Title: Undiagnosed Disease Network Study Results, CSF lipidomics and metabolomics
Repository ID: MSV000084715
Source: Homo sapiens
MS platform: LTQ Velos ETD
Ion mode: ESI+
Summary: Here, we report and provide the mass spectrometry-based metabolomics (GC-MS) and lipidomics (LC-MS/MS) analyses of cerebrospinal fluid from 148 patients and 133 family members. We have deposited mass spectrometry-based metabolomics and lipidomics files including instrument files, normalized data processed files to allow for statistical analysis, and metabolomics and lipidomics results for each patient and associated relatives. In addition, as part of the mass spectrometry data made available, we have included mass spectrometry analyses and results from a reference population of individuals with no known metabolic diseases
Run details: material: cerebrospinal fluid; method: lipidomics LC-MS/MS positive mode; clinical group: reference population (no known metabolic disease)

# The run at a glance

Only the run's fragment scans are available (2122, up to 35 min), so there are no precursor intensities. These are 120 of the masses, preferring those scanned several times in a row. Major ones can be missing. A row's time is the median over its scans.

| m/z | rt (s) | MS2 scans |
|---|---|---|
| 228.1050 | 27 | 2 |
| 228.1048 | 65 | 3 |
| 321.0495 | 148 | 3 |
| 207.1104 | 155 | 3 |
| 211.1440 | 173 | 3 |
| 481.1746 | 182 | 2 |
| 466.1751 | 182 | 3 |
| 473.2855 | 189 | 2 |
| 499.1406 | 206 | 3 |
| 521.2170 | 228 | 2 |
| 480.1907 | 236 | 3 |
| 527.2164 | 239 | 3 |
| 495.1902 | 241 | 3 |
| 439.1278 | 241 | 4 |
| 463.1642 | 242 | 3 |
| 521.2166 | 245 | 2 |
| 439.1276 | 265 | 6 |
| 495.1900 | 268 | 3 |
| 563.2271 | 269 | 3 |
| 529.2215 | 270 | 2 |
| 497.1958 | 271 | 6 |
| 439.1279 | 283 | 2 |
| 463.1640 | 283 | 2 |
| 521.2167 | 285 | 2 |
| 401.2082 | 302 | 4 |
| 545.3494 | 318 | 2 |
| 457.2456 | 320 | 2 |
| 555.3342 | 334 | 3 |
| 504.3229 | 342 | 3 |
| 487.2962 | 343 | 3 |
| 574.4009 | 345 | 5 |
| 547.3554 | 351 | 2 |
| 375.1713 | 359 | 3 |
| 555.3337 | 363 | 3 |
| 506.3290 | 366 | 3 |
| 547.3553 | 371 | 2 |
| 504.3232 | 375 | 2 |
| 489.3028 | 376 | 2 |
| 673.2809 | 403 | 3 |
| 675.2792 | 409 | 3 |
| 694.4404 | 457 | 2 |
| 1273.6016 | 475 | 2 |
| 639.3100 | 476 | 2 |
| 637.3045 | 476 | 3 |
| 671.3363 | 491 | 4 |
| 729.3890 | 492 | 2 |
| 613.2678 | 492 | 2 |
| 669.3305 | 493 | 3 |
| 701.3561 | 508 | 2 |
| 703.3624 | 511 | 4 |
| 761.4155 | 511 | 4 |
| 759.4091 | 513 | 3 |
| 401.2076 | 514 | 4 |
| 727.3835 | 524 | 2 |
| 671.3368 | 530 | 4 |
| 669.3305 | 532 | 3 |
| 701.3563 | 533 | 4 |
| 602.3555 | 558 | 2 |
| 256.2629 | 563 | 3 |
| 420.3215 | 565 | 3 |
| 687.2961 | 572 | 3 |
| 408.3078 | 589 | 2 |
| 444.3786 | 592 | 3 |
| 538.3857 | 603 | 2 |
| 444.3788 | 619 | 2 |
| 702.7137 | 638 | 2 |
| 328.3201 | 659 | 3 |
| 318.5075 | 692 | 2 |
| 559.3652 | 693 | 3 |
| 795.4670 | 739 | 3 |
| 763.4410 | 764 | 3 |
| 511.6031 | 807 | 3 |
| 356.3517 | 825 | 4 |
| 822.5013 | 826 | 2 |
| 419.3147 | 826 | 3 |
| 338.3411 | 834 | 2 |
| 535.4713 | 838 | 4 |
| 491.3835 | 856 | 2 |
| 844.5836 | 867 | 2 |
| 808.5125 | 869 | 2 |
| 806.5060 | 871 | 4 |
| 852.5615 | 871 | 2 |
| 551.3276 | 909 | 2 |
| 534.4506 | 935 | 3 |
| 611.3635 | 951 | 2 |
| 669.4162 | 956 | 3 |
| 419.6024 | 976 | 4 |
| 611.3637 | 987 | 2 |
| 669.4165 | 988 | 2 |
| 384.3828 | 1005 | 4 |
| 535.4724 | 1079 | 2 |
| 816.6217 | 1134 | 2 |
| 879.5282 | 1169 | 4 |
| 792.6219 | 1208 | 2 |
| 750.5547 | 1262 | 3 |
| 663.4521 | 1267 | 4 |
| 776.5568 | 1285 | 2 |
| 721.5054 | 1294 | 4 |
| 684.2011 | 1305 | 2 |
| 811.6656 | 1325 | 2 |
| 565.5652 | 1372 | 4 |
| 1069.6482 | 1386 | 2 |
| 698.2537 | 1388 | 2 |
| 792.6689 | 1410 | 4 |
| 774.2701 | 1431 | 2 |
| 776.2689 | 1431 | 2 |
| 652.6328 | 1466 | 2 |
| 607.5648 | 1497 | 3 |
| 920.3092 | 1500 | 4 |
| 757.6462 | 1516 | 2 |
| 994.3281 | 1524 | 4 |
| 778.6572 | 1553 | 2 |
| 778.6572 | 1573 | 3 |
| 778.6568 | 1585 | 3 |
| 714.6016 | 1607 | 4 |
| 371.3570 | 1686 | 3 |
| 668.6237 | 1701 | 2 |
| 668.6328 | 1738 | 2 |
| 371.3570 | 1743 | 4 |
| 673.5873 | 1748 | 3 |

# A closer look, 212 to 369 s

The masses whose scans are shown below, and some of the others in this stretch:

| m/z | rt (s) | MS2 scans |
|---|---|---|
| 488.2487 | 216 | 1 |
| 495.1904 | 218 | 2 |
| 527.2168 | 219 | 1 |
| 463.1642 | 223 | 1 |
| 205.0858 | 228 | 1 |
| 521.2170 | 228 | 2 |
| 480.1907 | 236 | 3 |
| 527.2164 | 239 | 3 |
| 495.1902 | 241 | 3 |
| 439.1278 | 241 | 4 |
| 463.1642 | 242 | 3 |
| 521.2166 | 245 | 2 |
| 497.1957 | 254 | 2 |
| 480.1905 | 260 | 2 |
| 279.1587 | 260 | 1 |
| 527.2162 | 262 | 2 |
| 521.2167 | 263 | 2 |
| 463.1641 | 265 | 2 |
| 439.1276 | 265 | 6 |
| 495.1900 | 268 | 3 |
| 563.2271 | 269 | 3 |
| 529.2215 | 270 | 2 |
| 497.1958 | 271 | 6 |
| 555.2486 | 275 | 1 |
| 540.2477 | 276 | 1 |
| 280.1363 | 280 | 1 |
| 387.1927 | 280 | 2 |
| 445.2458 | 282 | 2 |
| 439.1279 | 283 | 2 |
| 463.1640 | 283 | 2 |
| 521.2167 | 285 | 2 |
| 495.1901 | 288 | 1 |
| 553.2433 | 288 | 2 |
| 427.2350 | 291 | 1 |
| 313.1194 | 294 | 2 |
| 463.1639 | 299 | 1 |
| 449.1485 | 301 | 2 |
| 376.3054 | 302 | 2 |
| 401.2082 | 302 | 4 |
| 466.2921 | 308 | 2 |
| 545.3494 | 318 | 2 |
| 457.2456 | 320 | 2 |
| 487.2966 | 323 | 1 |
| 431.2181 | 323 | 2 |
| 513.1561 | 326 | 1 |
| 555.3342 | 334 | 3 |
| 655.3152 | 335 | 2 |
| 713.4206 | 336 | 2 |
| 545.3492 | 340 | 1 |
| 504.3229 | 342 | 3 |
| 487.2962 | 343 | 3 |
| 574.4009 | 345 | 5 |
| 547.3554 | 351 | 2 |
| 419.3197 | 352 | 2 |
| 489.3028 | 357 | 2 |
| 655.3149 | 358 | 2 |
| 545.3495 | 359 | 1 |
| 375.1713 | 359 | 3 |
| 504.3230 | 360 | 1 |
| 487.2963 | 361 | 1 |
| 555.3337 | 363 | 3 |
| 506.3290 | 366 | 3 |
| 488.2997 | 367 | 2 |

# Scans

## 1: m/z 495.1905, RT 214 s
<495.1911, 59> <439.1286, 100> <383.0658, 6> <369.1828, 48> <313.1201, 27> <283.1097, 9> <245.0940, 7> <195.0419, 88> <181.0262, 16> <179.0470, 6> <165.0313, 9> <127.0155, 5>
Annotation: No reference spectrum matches. Tentative formulas, best first: C21H37O9P2+, score 0.13. Mass differences fit C4H8 to 439.1286.

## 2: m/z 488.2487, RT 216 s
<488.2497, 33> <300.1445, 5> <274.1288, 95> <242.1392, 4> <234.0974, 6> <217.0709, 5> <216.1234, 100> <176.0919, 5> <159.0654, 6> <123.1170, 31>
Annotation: Tentative composition C23H38NO10+. (p = 0.69).
Peak formulas, by exact mass:
488.2497 precursor
300.1445 C14H22NO6+ (C9H16O4 lost)
274.1288 C12H20NO6+
242.1392 C12H20NO4+
234.0974 C9H16NO6+
217.0709 C9H13O6+
216.1234 C10H18NO4+
176.0919 C7H14NO4+
159.0654 C7H11O4+
123.1170 C9H15+

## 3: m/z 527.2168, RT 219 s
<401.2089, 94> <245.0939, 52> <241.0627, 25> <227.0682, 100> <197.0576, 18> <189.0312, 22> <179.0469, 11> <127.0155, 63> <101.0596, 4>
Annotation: Ion C22H41O10P2+, likely [M+H]+ of C22H40O10P2; structure open. (p = 0.81).
Peak formulas, by exact mass:
401.2089 C20H34O6P+ (C2H7O4P lost)
245.0939 C11H18O4P+
227.0682 C7H16O6P+
197.0576 C6H14O5P+
189.0312 C7H10O4P+
179.0469 C6H12O4P+
127.0155 C2H8O4P+
101.0596 C5H9O2+
Chance of each structure for C22H40O10P2 [M+H]+:
COP(=O)(OC)OCC(CO)(CO)COP(=O)(OC)Oc1ccc(C(C)(C)C)cc1C(C)(C)C (in silico): 0.14
not listed: 0.86

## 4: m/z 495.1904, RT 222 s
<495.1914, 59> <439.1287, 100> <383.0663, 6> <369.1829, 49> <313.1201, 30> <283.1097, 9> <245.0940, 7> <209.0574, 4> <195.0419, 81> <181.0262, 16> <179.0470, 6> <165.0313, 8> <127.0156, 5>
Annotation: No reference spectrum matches. Tentative formulas, best first: C21H37O9P2+, score 0.15. Mass differences fit C4H8 to 439.1287.

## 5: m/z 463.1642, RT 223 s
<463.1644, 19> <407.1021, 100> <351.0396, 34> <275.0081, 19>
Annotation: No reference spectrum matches. Tentative formulas, best first: C21H27N4O6S+, score 0.15. Mass differences fit C4H8 to 407.1021.

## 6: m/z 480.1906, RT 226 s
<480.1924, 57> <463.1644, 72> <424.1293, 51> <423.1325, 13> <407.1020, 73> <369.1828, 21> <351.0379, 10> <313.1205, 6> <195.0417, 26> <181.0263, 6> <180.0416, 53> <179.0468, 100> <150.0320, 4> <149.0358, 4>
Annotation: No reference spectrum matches. Tentative formulas, best first: C29H26N3O4+, score 0.38. Mass differences fit NH3 to 463.1644, C4H8 to 424.1293.

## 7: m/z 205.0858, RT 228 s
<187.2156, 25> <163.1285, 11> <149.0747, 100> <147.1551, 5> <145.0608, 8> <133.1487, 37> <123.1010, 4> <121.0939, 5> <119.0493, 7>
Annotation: Tentative composition C12H13O3+. This scan alone may not settle the call. Some main peaks are unassigned, so the spectrum may be mixed.

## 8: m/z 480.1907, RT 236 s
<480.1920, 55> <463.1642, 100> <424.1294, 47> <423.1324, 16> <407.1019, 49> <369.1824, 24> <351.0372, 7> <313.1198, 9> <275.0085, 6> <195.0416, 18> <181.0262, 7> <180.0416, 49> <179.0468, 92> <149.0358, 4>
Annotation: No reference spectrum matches. Tentative formulas, best first: C29H26N3O4+, score 0.39. Mass differences fit NH3 to 463.1642, C4H8 to 424.1294.

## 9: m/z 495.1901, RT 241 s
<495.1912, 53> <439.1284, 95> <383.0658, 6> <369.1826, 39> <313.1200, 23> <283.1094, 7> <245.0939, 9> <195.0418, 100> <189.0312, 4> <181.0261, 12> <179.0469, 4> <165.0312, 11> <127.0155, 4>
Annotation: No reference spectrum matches. Tentative formulas, best first: C21H37O9P2+, score 0.13. Mass differences fit C4H8 to 439.1284.

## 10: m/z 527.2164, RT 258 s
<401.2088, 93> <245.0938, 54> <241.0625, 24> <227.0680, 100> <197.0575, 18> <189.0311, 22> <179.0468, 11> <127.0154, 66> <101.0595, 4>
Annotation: Ion C22H41O10P2+, likely [M+H]+ of C22H40O10P2; structure open. (p = 0.81).
Peak formulas, by exact mass:
401.2088 C20H34O6P+ (C2H7O4P lost)
245.0938 C11H18O4P+
241.0625 C11H14O4P+
227.0680 C7H16O6P+
197.0575 C6H14O5P+
189.0311 C7H10O4P+
179.0468 C6H12O4P+
127.0154 C2H8O4P+
101.0595 C5H9O2+
Chance of each structure for C22H40O10P2 [M+H]+:
COP(=O)(OC)OCC(CO)(CO)COP(=O)(OC)Oc1ccc(C(C)(C)C)cc1C(C)(C)C (in silico): 0.14
not listed: 0.86

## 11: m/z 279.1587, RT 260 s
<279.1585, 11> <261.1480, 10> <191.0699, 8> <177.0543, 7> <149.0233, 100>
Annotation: Ion C16H23O4+, likely [M+H]+ of C16H22O4; structure open. (p = 0.99). Likely class: Benzene and substituted derivatives.
Peak formulas, by exact mass:
279.1585 precursor
261.1480 C16H21O3+ (H2O lost)
191.0699 C11H11O3+ (C5H12O lost)
177.0543 C10H9O3+ (C6H14O lost)
149.0233 C8H5O3+ (C8H18O lost)

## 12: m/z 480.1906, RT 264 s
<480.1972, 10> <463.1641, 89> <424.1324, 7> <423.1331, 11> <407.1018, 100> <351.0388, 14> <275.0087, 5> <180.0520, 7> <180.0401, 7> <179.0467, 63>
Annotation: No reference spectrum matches. Tentative formulas, best first: C29H26N3O4+, score 0.41. Mass differences fit NH3 to 463.1641.

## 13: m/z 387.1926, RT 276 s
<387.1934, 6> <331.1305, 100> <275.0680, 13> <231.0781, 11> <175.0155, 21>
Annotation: Tentative composition C21H27N2O5+. This ion alone may not settle the call. (p = 0.61).
Peak formulas, by exact mass:
387.1934 precursor
331.1305 C17H19N2O5+ (C4H8 lost)
275.0680 C13H11N2O5+ (C8H16 lost)
231.0781 C12H11N2O3+ (C9H16O2 lost)

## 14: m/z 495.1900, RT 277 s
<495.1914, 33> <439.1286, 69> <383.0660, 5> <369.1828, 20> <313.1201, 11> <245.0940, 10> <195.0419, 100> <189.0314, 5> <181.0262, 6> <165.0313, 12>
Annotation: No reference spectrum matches. Tentative formulas, best first: C21H37O9P2+, score 0.14. Mass differences fit C4H8 to 439.1286.

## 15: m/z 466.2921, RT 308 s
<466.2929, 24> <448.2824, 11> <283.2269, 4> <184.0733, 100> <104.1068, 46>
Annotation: Fragments are those of a lysophosphatidylcholine. Mass fits LPC 14:1, C22H44NO7P, as [M+H]+.
Peak formulas, by exact mass:
466.2929 precursor
448.2824 C22H43NO6P+ (H2O lost)
283.2269 C17H31O3+ (C5H14NO4P lost)
184.0733 C5H15NO4P+
104.1068 C5H14NO+

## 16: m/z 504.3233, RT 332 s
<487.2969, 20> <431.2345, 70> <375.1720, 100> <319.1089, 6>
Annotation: [M+NH4]+ of C29H43O4P; best candidate, uncertain: CC(C)(C)c1cc2c(c(C(C)(C)C)c1)OP(=O)(O)Oc1c(cc(C(C)(C)C)cc1C(C)(C)C)C2. (p = 0.62).
Peak formulas, by exact mass:
487.2969 C29H44O4P+ (NH3 lost)
431.2345 C25H36O4P+ (C4H11N lost)
375.1720 C21H28O4P+ (C8H19N lost)
319.1089 C17H20O4P+ (C12H27N lost)
Chance of each structure for C29H43O4P [M+NH4]+:
CC(C)(C)c1cc2c(c(C(C)(C)C)c1)OP(=O)(O)Oc1c(cc(C(C)(C)C)cc1C(C)(C)C)C2: 0.62
not listed: 0.38

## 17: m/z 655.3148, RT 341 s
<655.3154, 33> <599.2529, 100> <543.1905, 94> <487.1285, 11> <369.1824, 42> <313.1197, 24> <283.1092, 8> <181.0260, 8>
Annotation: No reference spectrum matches. Tentative formulas, best first: C40H44N2NaO5+, score 0.33. Mass differences fit C4H8 to 599.2529.

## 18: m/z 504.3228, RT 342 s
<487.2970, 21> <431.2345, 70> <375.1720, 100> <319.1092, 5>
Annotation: [M+NH4]+ of C29H43O4P; best candidate, uncertain: CC(C)(C)c1cc2c(c(C(C)(C)C)c1)OP(=O)(O)Oc1c(cc(C(C)(C)C)cc1C(C)(C)C)C2. (p = 0.62).
Peak formulas, by exact mass:
487.2970 C29H44O4P+ (NH3 lost)
431.2345 C25H36O4P+ (C4H11N lost)
375.1720 C21H28O4P+ (C8H19N lost)
319.1092 C17H20O4P+ (C12H27N lost)
Chance of each structure for C29H43O4P [M+NH4]+:
CC(C)(C)c1cc2c(c(C(C)(C)C)c1)OP(=O)(O)Oc1c(cc(C(C)(C)C)cc1C(C)(C)C)C2: 0.62
not listed: 0.38

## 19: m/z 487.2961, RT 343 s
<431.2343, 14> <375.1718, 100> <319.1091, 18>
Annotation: Elutes with scan 16, and together they fit one molecule, C29H43O4P, as [M+NH4]+ there and [M+H]+ here. [M+H]+ of C29H43O4P; best candidate, uncertain: CC(C)(C)c1cc2c(c(C(C)(C)C)c1)OP(=O)(O)Oc1c(cc(C(C)(C)C)cc1C(C)(C)C)C2. (p = 0.54). Likely class: Organic phosphoric acids and derivatives.
Peak formulas, by exact mass:
431.2343 C25H36O4P+ (C4H8 lost)
375.1718 C21H28O4P+ (C8H16 lost)
319.1091 C17H20O4P+ (C12H24 lost)
Chance of each structure for C29H43O4P [M+H]+:
CC(C)(C)c1cc2c(c(C(C)(C)C)c1)OP(=O)(O)Oc1c(cc(C(C)(C)C)cc1C(C)(C)C)C2: 0.54
CC(C)(C)c1ccc2c(C(C)(C)C)c1Cc1c(C(C)(C)C)ccc(c1C(C)(C)C)OP(=O)(O)O2: 0.04
COP1(=O)Oc2c(cc(C(C)(C)C)cc2C(C)(C)C)-c2cc(C(C)(C)C)cc(C(C)(C)C)c2O1: 0.04
CC(C)(C)c1cc2c(c(C(C)(C)C)c1)Cc1c(cc(C(C)(C)C)cc1C(C)(C)C)OP(=O)(O)O2: 0.04
not listed: 0.34

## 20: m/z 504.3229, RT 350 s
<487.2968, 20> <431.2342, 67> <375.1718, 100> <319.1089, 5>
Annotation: [M+NH4]+ of C29H43O4P; best candidate, uncertain: CC(C)(C)c1cc2c(c(C(C)(C)C)c1)OP(=O)(O)Oc1c(cc(C(C)(C)C)cc1C(C)(C)C)C2. (p = 0.62).
Peak formulas, by exact mass:
487.2968 C29H44O4P+ (NH3 lost)
431.2342 C25H36O4P+ (C4H11N lost)
375.1718 C21H28O4P+ (C8H19N lost)
319.1089 C17H20O4P+ (C12H27N lost)
Chance of each structure for C29H43O4P [M+NH4]+:
CC(C)(C)c1cc2c(c(C(C)(C)C)c1)OP(=O)(O)Oc1c(cc(C(C)(C)C)cc1C(C)(C)C)C2: 0.62
not listed: 0.38

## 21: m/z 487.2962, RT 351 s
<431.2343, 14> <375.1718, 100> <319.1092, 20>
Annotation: This mass peaks at the same time as that of scan 16, and together they fit one molecule, C29H43O4P, as [M+NH4]+ there and [M+H]+ here. [M+H]+ of C29H43O4P; best candidate, uncertain: CC(C)(C)c1cc2c(c(C(C)(C)C)c1)OP(=O)(O)Oc1c(cc(C(C)(C)C)cc1C(C)(C)C)C2. (p = 0.54). Likely class: Organic phosphoric acids and derivatives.
Peak formulas, by exact mass:
431.2343 C25H36O4P+ (C4H8 lost)
375.1718 C21H28O4P+ (C8H16 lost)
319.1092 C17H20O4P+ (C12H24 lost)
Chance of each structure for C29H43O4P [M+H]+:
CC(C)(C)c1cc2c(c(C(C)(C)C)c1)OP(=O)(O)Oc1c(cc(C(C)(C)C)cc1C(C)(C)C)C2: 0.54
CC(C)(C)c1ccc2c(C(C)(C)C)c1Cc1c(C(C)(C)C)ccc(c1C(C)(C)C)OP(=O)(O)O2: 0.04
COP1(=O)Oc2c(cc(C(C)(C)C)cc2C(C)(C)C)-c2cc(C(C)(C)C)cc(C(C)(C)C)c2O1: 0.04
CC(C)(C)c1cc2c(c(C(C)(C)C)c1)Cc1c(cc(C(C)(C)C)cc1C(C)(C)C)OP(=O)(O)O2: 0.04
not listed: 0.34

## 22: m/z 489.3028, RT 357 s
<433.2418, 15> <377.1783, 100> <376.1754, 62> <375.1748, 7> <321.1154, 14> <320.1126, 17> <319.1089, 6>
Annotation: Tentative composition C29H44O4P+. What was isolated is the M+2 isotope of that ion.

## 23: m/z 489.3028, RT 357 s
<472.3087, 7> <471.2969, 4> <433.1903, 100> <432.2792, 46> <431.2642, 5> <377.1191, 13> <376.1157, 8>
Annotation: Tentative composition C29H44O4P+. What was isolated is the M+2 isotope of that ion.

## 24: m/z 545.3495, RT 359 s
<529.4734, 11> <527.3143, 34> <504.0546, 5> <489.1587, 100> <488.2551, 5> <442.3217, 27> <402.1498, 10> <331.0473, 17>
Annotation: Tentative composition C31H50N2O4P+. This ion alone may not settle the call. Some main peaks are unassigned, so the spectrum may be mixed.

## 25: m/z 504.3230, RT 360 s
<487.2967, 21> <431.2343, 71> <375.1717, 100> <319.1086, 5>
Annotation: [M+NH4]+ of C29H43O4P; best candidate, uncertain: CC(C)(C)c1cc2c(c(C(C)(C)C)c1)OP(=O)(O)Oc1c(cc(C(C)(C)C)cc1C(C)(C)C)C2. (p = 0.62).
Peak formulas, by exact mass:
487.2967 C29H44O4P+ (NH3 lost)
431.2343 C25H36O4P+ (C4H11N lost)
375.1717 C21H28O4P+ (C8H19N lost)
319.1086 C17H20O4P+ (C12H27N lost)
Chance of each structure for C29H43O4P [M+NH4]+:
CC(C)(C)c1cc2c(c(C(C)(C)C)c1)OP(=O)(O)Oc1c(cc(C(C)(C)C)cc1C(C)(C)C)C2: 0.62
not listed: 0.38

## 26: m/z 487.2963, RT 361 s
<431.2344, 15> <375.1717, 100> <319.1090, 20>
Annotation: Comes out with scan 25, and the two masses fit one molecule, C29H43O4P, as [M+NH4]+ there and [M+H]+ here. [M+H]+ of C29H43O4P; best candidate, uncertain: CC(C)(C)c1cc2c(c(C(C)(C)C)c1)OP(=O)(O)Oc1c(cc(C(C)(C)C)cc1C(C)(C)C)C2. (p = 0.54). Likely class: Organic phosphoric acids and derivatives.
Peak formulas, by exact mass:
431.2344 C25H36O4P+ (C4H8 lost)
375.1717 C21H28O4P+ (C8H16 lost)
319.1090 C17H20O4P+ (C12H24 lost)
Chance of each structure for C29H43O4P [M+H]+:
CC(C)(C)c1cc2c(c(C(C)(C)C)c1)OP(=O)(O)Oc1c(cc(C(C)(C)C)cc1C(C)(C)C)C2: 0.54
CC(C)(C)c1ccc2c(C(C)(C)C)c1Cc1c(C(C)(C)C)ccc(c1C(C)(C)C)OP(=O)(O)O2: 0.04
COP1(=O)Oc2c(cc(C(C)(C)C)cc2C(C)(C)C)-c2cc(C(C)(C)C)cc(C(C)(C)C)c2O1: 0.04
CC(C)(C)c1cc2c(c(C(C)(C)C)c1)Cc1c(cc(C(C)(C)C)cc1C(C)(C)C)OP(=O)(O)O2: 0.04
not listed: 0.34

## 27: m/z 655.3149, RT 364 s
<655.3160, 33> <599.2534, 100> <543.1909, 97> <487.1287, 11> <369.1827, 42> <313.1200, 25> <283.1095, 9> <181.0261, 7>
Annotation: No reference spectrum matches. Tentative formulas, best first: C40H44N2NaO5+, score 0.34. Mass differences fit C4H8 to 599.2534.

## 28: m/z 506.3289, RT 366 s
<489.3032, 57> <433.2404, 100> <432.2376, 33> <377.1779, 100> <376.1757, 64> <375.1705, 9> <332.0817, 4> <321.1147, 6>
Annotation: Tentative composition C29H47NO4P+. What was isolated is the M+2 isotope of that ion. (p = 0.65)

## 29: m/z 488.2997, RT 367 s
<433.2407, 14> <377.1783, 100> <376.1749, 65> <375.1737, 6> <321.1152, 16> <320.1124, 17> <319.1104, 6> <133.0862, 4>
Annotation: Tentative composition C29H44O4P+. What was isolated is the M+1 isotope of that ion.

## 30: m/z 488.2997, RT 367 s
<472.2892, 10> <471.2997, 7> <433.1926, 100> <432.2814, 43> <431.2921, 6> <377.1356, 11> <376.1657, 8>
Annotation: Composition C29H44O4P+; not identified further. What was isolated is the M+1 isotope of that ion.

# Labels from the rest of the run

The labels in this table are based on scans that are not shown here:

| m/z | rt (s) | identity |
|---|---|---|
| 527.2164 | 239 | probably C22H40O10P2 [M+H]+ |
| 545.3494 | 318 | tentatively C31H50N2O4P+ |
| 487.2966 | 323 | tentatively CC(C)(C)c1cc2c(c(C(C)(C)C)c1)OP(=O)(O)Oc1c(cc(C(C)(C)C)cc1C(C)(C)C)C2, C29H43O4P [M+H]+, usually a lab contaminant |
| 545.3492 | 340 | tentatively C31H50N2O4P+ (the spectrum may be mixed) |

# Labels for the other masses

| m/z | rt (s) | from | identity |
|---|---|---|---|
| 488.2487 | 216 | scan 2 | tentatively C23H38NO10+ |
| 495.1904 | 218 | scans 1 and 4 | unassigned |
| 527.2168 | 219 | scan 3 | probably C22H40O10P2 [M+H]+ |
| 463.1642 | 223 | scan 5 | unassigned |
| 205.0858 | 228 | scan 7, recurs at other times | tentatively C12H13O3+ (the spectrum may be mixed) (perhaps background, or a peak's tail) |
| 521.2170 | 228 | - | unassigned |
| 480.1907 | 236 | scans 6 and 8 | unassigned |
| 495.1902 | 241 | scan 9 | unassigned |
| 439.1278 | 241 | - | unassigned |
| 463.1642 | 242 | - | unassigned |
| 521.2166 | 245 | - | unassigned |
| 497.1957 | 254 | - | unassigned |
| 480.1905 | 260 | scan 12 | unassigned |
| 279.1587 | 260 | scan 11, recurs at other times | probably C16H22O4 [M+H]+ (perhaps background, or a peak's tail) |
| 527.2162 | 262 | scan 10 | probably C22H40O10P2 [M+H]+ |
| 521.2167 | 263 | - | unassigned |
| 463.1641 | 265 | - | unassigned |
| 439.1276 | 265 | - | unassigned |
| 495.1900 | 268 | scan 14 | unassigned |
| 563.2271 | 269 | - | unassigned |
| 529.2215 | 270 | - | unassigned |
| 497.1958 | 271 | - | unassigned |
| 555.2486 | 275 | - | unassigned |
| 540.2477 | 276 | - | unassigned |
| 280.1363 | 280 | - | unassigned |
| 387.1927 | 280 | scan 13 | tentatively C21H27N2O5+ |
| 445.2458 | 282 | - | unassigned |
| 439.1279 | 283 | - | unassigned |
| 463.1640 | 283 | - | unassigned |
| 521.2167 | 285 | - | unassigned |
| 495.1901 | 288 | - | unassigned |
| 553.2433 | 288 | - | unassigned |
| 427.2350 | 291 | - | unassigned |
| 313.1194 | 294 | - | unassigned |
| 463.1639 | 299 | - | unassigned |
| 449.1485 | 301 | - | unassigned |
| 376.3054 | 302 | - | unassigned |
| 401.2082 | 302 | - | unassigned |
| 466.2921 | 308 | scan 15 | LPC 14:1, C22H44NO7P [M+H]+ |
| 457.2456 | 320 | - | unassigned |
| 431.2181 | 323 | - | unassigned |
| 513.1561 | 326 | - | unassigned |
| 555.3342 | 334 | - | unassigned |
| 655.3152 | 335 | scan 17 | unassigned |
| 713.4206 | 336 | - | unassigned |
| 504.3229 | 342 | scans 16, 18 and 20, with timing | probably [M+NH4]+ of the molecule that gives 487.2962 (C29H43O4P), usually a lab contaminant |
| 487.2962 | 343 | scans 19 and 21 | tentatively CC(C)(C)c1cc2c(c(C(C)(C)C)c1)OP(=O)(O)Oc1c(cc(C(C)(C)C)cc1C(C)(C)C)C2, C29H43O4P [M+H]+, usually a lab contaminant |
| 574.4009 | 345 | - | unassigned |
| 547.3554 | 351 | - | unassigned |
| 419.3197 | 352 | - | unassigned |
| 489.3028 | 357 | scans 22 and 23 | perhaps an isotope peak of C29H44O4P+ |
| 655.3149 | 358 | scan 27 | unassigned |
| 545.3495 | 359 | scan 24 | tentatively C31H50N2O4P+ (the spectrum may be mixed) |
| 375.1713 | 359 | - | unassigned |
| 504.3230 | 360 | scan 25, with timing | probably [M+NH4]+ of the molecule that gives 487.2963 (C29H43O4P), usually a lab contaminant |
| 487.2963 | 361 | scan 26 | tentatively CC(C)(C)c1cc2c(c(C(C)(C)C)c1)OP(=O)(O)Oc1c(cc(C(C)(C)C)cc1C(C)(C)C)C2, C29H43O4P [M+H]+, usually a lab contaminant |
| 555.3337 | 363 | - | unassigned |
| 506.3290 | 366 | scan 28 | perhaps an isotope peak of C29H47NO4P+ |
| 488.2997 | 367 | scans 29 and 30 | perhaps an isotope peak of C29H44O4P+ |

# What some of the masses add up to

- At 343 s, 2 masses probably come from one molecule, tentatively CC(C)(C)c1cc2c(c(C(C)(C)C)c1)OP(=O)(O)Oc1c(cc(C(C)(C)C)cc1C(C)(C)C)C2 (C29H43O4P), usually a lab contaminant: 487.2962 [M+H]+ and 504.3229 [M+NH4]+.
- At 361 s, 2 masses probably come from one molecule, tentatively CC(C)(C)c1cc2c(c(C(C)(C)C)c1)OP(=O)(O)Oc1c(cc(C(C)(C)C)cc1C(C)(C)C)C2 (C29H43O4P), usually a lab contaminant: 487.2963 [M+H]+ and 504.3230 [M+NH4]+.